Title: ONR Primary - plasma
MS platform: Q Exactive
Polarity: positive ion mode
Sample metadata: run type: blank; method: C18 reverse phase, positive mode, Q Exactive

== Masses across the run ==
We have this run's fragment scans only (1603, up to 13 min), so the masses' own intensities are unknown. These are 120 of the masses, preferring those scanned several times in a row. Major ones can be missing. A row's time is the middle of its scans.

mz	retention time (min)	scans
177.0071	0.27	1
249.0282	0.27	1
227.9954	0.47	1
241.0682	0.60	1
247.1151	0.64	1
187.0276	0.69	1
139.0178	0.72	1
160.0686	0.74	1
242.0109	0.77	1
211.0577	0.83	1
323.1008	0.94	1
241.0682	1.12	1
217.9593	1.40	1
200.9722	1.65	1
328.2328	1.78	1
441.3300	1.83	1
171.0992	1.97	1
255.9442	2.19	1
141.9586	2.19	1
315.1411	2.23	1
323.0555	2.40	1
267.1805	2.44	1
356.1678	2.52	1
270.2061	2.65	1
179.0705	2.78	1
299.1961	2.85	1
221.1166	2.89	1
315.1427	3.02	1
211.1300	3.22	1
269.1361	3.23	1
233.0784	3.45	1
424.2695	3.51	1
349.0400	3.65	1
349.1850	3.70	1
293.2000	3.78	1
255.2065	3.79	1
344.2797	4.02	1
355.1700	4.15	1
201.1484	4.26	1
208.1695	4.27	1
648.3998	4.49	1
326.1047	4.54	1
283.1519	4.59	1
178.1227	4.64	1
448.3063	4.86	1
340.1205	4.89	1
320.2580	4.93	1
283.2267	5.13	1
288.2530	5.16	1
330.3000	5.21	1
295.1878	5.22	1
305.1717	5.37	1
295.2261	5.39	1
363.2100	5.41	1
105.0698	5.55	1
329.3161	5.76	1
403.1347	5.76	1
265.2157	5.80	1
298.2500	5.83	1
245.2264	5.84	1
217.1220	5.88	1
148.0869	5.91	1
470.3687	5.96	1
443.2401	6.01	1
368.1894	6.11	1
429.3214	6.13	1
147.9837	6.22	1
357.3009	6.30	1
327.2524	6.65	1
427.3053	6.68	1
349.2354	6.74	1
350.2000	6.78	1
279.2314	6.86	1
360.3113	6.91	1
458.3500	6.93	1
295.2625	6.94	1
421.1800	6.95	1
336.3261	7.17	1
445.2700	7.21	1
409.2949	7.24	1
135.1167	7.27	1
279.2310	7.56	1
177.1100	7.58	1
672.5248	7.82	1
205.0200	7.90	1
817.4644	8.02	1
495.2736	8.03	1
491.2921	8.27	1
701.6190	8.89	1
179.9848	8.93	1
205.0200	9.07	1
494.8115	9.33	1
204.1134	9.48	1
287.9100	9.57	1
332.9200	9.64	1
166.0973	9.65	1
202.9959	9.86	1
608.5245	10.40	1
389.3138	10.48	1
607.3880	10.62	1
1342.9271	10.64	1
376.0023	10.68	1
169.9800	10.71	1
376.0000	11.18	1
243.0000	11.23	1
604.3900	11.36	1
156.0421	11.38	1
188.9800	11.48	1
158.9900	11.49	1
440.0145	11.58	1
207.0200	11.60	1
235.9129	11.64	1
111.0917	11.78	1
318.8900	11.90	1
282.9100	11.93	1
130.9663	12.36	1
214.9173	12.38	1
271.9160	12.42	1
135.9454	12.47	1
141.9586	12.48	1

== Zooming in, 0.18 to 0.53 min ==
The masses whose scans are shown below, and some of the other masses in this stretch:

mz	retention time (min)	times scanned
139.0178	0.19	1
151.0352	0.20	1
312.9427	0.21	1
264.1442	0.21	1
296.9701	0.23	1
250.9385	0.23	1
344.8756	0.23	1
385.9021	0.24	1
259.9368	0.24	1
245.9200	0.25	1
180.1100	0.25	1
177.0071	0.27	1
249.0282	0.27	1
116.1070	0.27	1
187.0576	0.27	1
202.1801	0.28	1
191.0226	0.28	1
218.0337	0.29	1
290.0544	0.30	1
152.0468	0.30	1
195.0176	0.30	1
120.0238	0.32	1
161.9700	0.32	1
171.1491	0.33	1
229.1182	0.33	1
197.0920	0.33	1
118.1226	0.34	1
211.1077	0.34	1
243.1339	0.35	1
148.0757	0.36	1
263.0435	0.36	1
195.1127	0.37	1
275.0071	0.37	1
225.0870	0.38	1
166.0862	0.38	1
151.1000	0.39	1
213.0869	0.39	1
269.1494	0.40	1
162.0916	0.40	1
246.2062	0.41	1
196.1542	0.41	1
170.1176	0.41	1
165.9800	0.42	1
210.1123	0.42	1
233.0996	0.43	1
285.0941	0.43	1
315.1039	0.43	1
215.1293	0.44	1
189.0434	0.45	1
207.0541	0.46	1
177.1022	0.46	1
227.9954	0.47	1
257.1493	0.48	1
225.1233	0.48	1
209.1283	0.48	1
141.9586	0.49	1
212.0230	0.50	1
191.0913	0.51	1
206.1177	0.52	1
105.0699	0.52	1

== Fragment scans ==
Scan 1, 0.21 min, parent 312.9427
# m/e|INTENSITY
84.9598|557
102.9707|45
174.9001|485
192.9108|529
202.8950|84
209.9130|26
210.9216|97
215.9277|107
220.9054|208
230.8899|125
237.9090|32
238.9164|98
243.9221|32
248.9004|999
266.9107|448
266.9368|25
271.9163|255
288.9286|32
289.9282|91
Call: Reads as inorganic or metal-containing ion. Confidence 0.80.

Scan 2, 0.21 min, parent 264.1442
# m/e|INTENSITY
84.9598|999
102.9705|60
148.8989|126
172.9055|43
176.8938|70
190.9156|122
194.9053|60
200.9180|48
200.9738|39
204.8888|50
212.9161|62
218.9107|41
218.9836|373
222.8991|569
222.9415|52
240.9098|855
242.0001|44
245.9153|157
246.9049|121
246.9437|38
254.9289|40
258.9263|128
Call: Reads as inorganic or metal-containing ion. Confidence 0.80.

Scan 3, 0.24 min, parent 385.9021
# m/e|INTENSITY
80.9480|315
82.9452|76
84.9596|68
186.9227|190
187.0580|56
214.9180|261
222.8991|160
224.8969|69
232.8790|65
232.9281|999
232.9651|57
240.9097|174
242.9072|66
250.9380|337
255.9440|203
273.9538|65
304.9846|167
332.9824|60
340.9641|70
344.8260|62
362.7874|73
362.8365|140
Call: Reads as inorganic or metal-containing ion. Confidence 0.65.

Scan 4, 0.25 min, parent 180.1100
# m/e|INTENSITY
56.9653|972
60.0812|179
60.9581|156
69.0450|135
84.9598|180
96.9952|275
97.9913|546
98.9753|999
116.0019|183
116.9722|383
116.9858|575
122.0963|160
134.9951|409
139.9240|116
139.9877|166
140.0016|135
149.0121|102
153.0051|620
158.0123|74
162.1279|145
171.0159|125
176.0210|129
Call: Fragments with one fitting formula: 69.0450 C3H5N2+, 60.0812 C3H10N+. Formula: undetermined. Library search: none.

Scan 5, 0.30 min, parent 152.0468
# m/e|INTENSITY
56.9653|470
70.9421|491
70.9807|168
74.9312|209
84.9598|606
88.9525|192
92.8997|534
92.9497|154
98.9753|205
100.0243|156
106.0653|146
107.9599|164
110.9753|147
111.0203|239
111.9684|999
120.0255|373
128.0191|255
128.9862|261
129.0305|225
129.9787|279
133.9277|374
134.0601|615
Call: Formula: undetermined. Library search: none.

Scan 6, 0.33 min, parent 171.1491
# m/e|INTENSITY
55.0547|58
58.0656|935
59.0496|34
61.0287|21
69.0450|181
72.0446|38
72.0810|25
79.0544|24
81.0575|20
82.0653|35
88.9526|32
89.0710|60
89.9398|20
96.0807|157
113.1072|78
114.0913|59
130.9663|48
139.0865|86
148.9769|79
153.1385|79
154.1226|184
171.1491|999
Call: Ion C9H19N2O+, likely [M+H]+ of C9H18N2O; structure open. Confidence 0.94.
Possible structures for C9H18N2O [M+H]+ (probability): CC1(C)CC(=NO)CC(C)(C)N1 0.38 | none of these 0.62
Peak formulas, by exact mass: 171.1491: C9H19N2O+ (precursor) | 154.1226: C9H16NO+ (NH3 lost) | 153.1385: C9H17N2+ (H2O lost) | 114.0913: C6H12NO+ (C3H7N lost) | 113.1072: C6H13N2+ (C3H6O lost) | 96.0807: C6H10N+ (C3H9NO lost) | 89.0710: C3H9N2O+ (C6H10 lost) | 72.0446: C3H6NO+ (C6H13N lost) | 69.0450: C3H5N2+ | 58.0656: C3H8N+ | 55.0547: C4H7+

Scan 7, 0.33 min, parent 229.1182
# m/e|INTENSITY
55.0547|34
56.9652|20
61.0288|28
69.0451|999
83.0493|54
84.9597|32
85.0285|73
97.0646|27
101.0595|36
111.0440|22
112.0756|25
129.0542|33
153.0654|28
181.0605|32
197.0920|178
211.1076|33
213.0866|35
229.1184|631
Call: Ion formula probably C10H17N2O4+. Confidence 0.82.
Peak formulas, by exact mass: 229.1184: C10H17N2O4+ (precursor) | 197.0920: C9H13N2O3+ (CH4O lost) | 85.0285: C4H5O2+ | 83.0493: C5H7O+ | 69.0451: C3H5N2+

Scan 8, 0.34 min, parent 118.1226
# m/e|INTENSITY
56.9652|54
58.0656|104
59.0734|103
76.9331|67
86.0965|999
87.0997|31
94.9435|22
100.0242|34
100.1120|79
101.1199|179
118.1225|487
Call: Ion formula C6H16NO+; adduct and structure open. Confidence 1.00.
Possible structures for C6H15NO [M+H]+ (probability): N,N-diethylethanamine oxide, CC[N+]([O-])(CC)CC 0.10 | none of these 0.90
Peak formulas, by exact mass: 118.1225: C6H16NO+ (precursor) | 100.1120: C6H14N+ (H2O lost) | 86.0965: C5H12N+ (CH4O lost) | 58.0656: C3H8N+ (C3H8O lost)

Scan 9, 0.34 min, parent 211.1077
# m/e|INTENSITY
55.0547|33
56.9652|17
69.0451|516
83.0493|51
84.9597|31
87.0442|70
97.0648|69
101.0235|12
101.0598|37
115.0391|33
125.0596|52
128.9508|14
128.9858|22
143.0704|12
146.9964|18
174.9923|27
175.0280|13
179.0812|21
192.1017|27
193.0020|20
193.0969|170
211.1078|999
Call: Ion C10H15N2O3+, likely [M+H]+ of C10H14N2O3; structure open. Confidence 0.88.
Possible structures for C10H14N2O3 [M+H]+ (probability): O=C(O)CCCCCC(=O)n1ccnc1 (in silico) 0.11 | none of these 0.89
Peak formulas, by exact mass: 211.1078: C10H15N2O3+ (precursor) | 193.0969: C10H13N2O2+ (H2O lost) | 179.0812: C9H11N2O2+ (CH4O lost) | 125.0596: C7H9O2+ (C3H6N2O lost) | 115.0391: C5H7O3+ (C5H8N2 lost) | 101.0598: C5H9O2+ | 97.0648: C6H9O+ | 87.0442: C4H7O2+ | 83.0493: C5H7O+ | 69.0451: C3H5N2+ | 55.0547: C4H7+

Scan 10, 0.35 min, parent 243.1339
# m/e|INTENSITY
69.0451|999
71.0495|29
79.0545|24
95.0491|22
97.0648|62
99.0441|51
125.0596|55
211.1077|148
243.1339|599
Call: Ion C11H19N2O4+, likely [M+H]+ of C11H18N2O4; structure open. Confidence 0.72.
Peak formulas, by exact mass: 243.1339: C11H19N2O4+ (precursor) | 211.1077: C10H15N2O3+ (CH4O lost) | 125.0596: C7H9O2+ | 99.0441: C5H7O2+ | 97.0648: C6H9O+ | 69.0451: C3H5N2+

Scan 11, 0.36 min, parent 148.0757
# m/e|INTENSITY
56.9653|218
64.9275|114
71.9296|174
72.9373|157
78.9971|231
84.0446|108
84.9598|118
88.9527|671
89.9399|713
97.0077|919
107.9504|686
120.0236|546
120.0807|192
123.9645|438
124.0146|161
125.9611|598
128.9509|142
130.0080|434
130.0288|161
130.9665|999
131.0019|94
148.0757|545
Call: Ion formula probably C9H10NO+. Much of the strong signal is not assigned to this ion.

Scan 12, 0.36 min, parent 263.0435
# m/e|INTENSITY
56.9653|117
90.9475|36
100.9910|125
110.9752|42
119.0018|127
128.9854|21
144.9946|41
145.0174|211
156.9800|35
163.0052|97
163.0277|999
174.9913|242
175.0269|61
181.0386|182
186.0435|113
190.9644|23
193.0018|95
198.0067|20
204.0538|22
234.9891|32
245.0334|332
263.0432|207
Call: Ion formula probably C10H12KN2O4+. This ion alone may not settle the call. Confidence 0.64.
Peak formulas, by exact mass: 263.0432: C10H12KN2O4+ (precursor) | 245.0334: C10H10KN2O3+ (H2O lost) | 193.0018: C6H6KN2O3+ (C4H6O lost) | 175.0269: C7H8KN2O+ (C3H4O3 lost) | 174.9913: C6H4KN2O2+ (C4H8O2 lost) | 163.0277: C6H8KN2O+

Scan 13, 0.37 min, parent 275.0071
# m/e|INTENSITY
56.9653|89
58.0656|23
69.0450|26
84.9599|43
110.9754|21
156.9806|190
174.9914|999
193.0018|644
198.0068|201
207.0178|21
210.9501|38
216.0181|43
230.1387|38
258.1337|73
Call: Reads as metal adduct ion. Confidence 0.89.

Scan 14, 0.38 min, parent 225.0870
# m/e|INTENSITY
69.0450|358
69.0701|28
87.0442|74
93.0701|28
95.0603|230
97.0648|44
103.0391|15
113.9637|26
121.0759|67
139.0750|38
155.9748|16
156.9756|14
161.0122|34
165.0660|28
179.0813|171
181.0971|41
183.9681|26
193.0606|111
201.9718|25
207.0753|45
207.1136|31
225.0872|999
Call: Ion C10H13N2O4+, likely [M+H]+ of C10H12N2O4; structure open. Confidence 0.84.
Peak formulas, by exact mass: 225.0872: C10H13N2O4+ (precursor) | 207.0753: C10H11N2O3+ (H2O lost) | 193.0606: C9H9N2O3+ (CH4O lost) | 181.0971: C9H13N2O2+ (CO2 lost) | 179.0813: C9H11N2O2+ (CH2O2 lost) | 165.0660: C8H9N2O2+ (C2H4O2 lost) | 139.0750: C8H11O2+ (C2H2N2O2 lost) | 121.0759: C7H9N2+ | 103.0391: C4H7O3+ | 95.0603: C5H7N2+ | 93.0701: C7H9+ | 87.0442: C4H7O2+ | 69.0701: C5H9+ | 69.0450: C3H5N2+

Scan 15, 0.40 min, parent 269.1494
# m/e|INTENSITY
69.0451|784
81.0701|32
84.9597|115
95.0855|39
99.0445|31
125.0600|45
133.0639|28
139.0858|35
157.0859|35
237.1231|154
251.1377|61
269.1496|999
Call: Ion formula probably C13H21N2O4+. Confidence 0.64.
Possible structures for C13H20N2O4 [M+H]+ (probability): CC(C)C(OC(=O)n1ccnc1)C(=O)OC(C)(C)C 0.12 | CC(C)(C)OC(=O)CC(C)(C)OC(=O)n1ccnc1 0.03 | none of these 0.85
Peak formulas, by exact mass: 269.1496: C13H21N2O4+ (precursor) | 251.1377: C13H19N2O3+ (H2O lost) | 237.1231: C12H17N2O3+ (CH4O lost) | 157.0859: C8H13O3+ | 139.0858: C7H11N2O+ | 125.0600: C7H9O2+ | 95.0855: C7H11+ | 81.0701: C6H9+ | 69.0451: C3H5N2+

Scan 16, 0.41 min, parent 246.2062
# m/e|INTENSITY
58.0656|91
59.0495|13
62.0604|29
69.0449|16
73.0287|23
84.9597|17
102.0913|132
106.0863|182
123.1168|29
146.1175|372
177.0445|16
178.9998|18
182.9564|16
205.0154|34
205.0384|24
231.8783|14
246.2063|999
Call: Ion C13H28NO3+, likely [M+H]+ of C13H27NO3; structure open. Confidence 0.93.
Possible structures for C13H27NO3 [M+H]+ (probability): CC1(C)CC(O)CC(C)(C)N1CCOCCO (in silico) 0.18 | CC1(C)CC(OCCO)CC(C)(C)N1CCO 0.05 | CC(C)(O)CON1C(C)(C)CC(O)CC1(C)C 0.03 | none of these 0.74
Peak formulas, by exact mass: 246.2063: C13H28NO3+ (precursor) | 146.1175: C7H16NO2+ | 123.1168: C9H15+ | 106.0863: C4H12NO2+ | 102.0913: C5H12NO+ | 73.0287: C3H5O2+ | 62.0604: C2H8NO+ | 58.0656: C3H8N+

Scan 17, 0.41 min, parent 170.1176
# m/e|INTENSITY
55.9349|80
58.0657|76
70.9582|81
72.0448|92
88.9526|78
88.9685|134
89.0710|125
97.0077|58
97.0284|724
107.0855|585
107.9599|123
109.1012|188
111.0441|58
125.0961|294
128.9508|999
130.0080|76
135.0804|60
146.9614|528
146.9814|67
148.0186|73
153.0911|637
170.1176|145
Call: Ion formula C9H16NO2+; adduct and structure open. Confidence 0.97.
Peak formulas, by exact mass: 170.1176: C9H16NO2+ (precursor) | 153.0911: C9H13O2+ (NH3 lost) | 135.0804: C9H11O+ (H2O + NH3 lost) | 125.0961: C8H13O+ (CH3NO lost) | 111.0441: C6H7O2+ (C3H9N lost) | 109.1012: C8H13+ (CH3NO2 lost) | 107.0855: C8H11+ (CH5NO2 lost) | 97.0284: C5H5O2+ (C4H11N lost) | 72.0448: C3H6NO+ (C6H10O lost) | 58.0657: C3H8N+

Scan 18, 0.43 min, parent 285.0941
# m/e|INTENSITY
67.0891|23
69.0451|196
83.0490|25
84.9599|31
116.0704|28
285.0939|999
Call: Fragments with one fitting formula: 116.0704 C5H10NO2+, 69.0451 C3H5N2+. Tentative formulas, best first: C9H13N6O5+, score 0.14. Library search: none.

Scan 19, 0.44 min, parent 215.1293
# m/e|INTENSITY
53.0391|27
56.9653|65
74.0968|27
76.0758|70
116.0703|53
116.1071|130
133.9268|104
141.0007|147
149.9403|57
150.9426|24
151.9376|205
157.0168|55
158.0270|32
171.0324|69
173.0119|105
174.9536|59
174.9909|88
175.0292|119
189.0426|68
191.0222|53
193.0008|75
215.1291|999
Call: Fragments with one fitting formula: 74.0968 C4H12N+, 53.0391 C4H5+. Formula: undetermined. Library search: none.

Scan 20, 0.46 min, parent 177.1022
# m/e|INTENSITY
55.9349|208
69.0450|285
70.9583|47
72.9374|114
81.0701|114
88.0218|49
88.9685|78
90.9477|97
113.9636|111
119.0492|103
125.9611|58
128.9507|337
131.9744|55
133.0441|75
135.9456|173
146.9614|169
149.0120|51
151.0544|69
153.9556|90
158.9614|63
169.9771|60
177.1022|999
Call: Ion formula probably C10H13N2O+.

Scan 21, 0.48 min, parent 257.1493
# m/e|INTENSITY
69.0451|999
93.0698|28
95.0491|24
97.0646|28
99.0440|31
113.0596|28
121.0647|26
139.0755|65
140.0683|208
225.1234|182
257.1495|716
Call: Precursor loses CH4O to 225.1234. Tentative formulas, best first: C12H21N2O4+, score 0.78. If right, neutral C12H20N2O4, [M+H]+. If C12H21N2O4+: assigned product ions: 225.1234 C11H17N2O3+, 139.0755 C8H11O2+, 69.0451 C3H5N2+. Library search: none.

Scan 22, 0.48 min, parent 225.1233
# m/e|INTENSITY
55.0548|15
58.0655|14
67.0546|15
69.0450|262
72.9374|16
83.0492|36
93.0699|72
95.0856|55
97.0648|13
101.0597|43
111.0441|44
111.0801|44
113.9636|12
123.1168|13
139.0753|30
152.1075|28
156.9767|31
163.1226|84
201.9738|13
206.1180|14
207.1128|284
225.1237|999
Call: Ion formula C11H17N2O3+; adduct and structure open. Confidence 0.99.
Peak formulas, by exact mass: 225.1237: C11H17N2O3+ (precursor) | 207.1128: C11H15N2O2+ (H2O lost) | 163.1226: C10H15N2+ (CH2O3 lost) | 152.1075: C9H14NO+ (C2H3NO2 lost) | 139.0753: C8H11O2+ (C3H6N2O lost) | 123.1168: C9H15+ | 111.0801: C7H11O+ | 111.0441: C6H7O2+ | 101.0597: C5H9O2+ | 97.0648: C6H9O+ | 95.0856: C7H11+ | 93.0699: C7H9+ | 83.0492: C5H7O+ | 69.0450: C3H5N2+ | 67.0546: C5H7+ | 58.0655: C3H8N+ | 55.0548: C4H7+

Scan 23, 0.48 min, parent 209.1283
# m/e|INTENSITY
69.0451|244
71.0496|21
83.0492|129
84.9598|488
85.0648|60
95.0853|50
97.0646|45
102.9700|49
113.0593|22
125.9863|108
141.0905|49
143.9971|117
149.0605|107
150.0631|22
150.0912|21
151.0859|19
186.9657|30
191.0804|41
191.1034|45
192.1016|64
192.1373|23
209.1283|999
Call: Ion formula probably C11H17N2O2+.

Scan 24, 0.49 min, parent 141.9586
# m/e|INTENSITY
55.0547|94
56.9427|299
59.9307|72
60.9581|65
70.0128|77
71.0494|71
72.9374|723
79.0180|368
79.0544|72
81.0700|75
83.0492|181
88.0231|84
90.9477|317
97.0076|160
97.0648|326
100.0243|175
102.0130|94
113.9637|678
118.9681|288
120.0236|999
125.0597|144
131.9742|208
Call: Likely iron adduct ion: FeC3H4NO2+. A better scan would help confirm this. Confidence 0.95.

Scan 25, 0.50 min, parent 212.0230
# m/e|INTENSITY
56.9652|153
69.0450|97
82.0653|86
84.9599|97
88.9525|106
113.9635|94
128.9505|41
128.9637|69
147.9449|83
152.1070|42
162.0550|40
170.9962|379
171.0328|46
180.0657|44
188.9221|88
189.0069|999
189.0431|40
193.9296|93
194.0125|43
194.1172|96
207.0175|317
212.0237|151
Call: Fragments with one fitting formula: 69.0450 C3H5N2+. Formula: undetermined. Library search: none.

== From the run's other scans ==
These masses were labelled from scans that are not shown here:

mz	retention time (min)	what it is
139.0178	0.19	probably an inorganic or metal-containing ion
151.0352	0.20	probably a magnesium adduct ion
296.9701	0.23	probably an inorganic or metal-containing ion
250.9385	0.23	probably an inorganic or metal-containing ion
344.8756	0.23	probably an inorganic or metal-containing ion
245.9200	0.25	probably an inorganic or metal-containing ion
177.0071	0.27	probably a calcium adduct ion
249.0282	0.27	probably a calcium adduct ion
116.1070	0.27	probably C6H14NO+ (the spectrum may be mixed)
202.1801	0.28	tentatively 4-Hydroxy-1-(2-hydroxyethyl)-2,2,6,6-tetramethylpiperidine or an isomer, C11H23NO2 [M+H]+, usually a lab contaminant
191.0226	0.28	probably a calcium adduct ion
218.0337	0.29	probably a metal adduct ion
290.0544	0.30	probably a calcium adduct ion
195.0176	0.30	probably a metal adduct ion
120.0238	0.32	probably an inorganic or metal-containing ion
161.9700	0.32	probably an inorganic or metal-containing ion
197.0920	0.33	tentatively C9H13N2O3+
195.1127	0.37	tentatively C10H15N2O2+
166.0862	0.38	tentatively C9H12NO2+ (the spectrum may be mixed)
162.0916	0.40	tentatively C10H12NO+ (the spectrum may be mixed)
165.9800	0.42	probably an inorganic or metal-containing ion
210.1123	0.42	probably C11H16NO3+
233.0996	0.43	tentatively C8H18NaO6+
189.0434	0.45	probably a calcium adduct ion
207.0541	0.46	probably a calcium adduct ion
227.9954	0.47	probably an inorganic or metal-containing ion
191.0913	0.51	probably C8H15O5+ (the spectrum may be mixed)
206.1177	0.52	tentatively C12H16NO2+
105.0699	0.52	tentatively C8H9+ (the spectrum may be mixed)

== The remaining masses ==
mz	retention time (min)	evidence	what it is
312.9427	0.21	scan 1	probably an inorganic or metal-containing ion
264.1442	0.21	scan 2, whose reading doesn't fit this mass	not assigned
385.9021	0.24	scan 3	probably an inorganic or metal-containing ion
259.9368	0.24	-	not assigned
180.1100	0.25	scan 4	not assigned
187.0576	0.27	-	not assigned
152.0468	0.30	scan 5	not assigned
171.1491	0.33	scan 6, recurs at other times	probably C9H18N2O [M+H]+ (perhaps background, or a peak's tail)
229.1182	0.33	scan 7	tentatively C10H17N2O4+
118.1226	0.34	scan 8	C6H16NO+
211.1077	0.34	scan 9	probably C10H14N2O3 [M+H]+
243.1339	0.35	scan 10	probably C11H18N2O4 [M+H]+
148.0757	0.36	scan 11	tentatively C9H10NO+ (the spectrum may be mixed)
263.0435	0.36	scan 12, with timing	probably [M+K]+ of the molecule that gives 225.0870 (C10H12N2O4)
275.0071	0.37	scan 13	probably a metal adduct ion
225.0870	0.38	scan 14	probably C10H12N2O4 [M+H]+
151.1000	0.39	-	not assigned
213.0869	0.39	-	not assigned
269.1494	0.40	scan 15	tentatively C13H21N2O4+
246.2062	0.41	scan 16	probably C13H27NO3 [M+H]+
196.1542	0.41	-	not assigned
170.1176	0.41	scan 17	C9H16NO2+
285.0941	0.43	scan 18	not assigned
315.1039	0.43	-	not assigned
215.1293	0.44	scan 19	not assigned
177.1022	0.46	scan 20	tentatively C10H13N2O+
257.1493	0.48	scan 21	not assigned
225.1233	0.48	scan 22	C11H17N2O3+
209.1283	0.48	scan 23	tentatively C11H17N2O2+
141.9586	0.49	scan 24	probably an iron adduct ion
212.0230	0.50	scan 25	not assigned

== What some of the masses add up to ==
- At 0.38 min, 2 masses probably come from one molecule, C10H12N2O4: 225.0870 [M+H]+ and 263.0435 [M+K]+.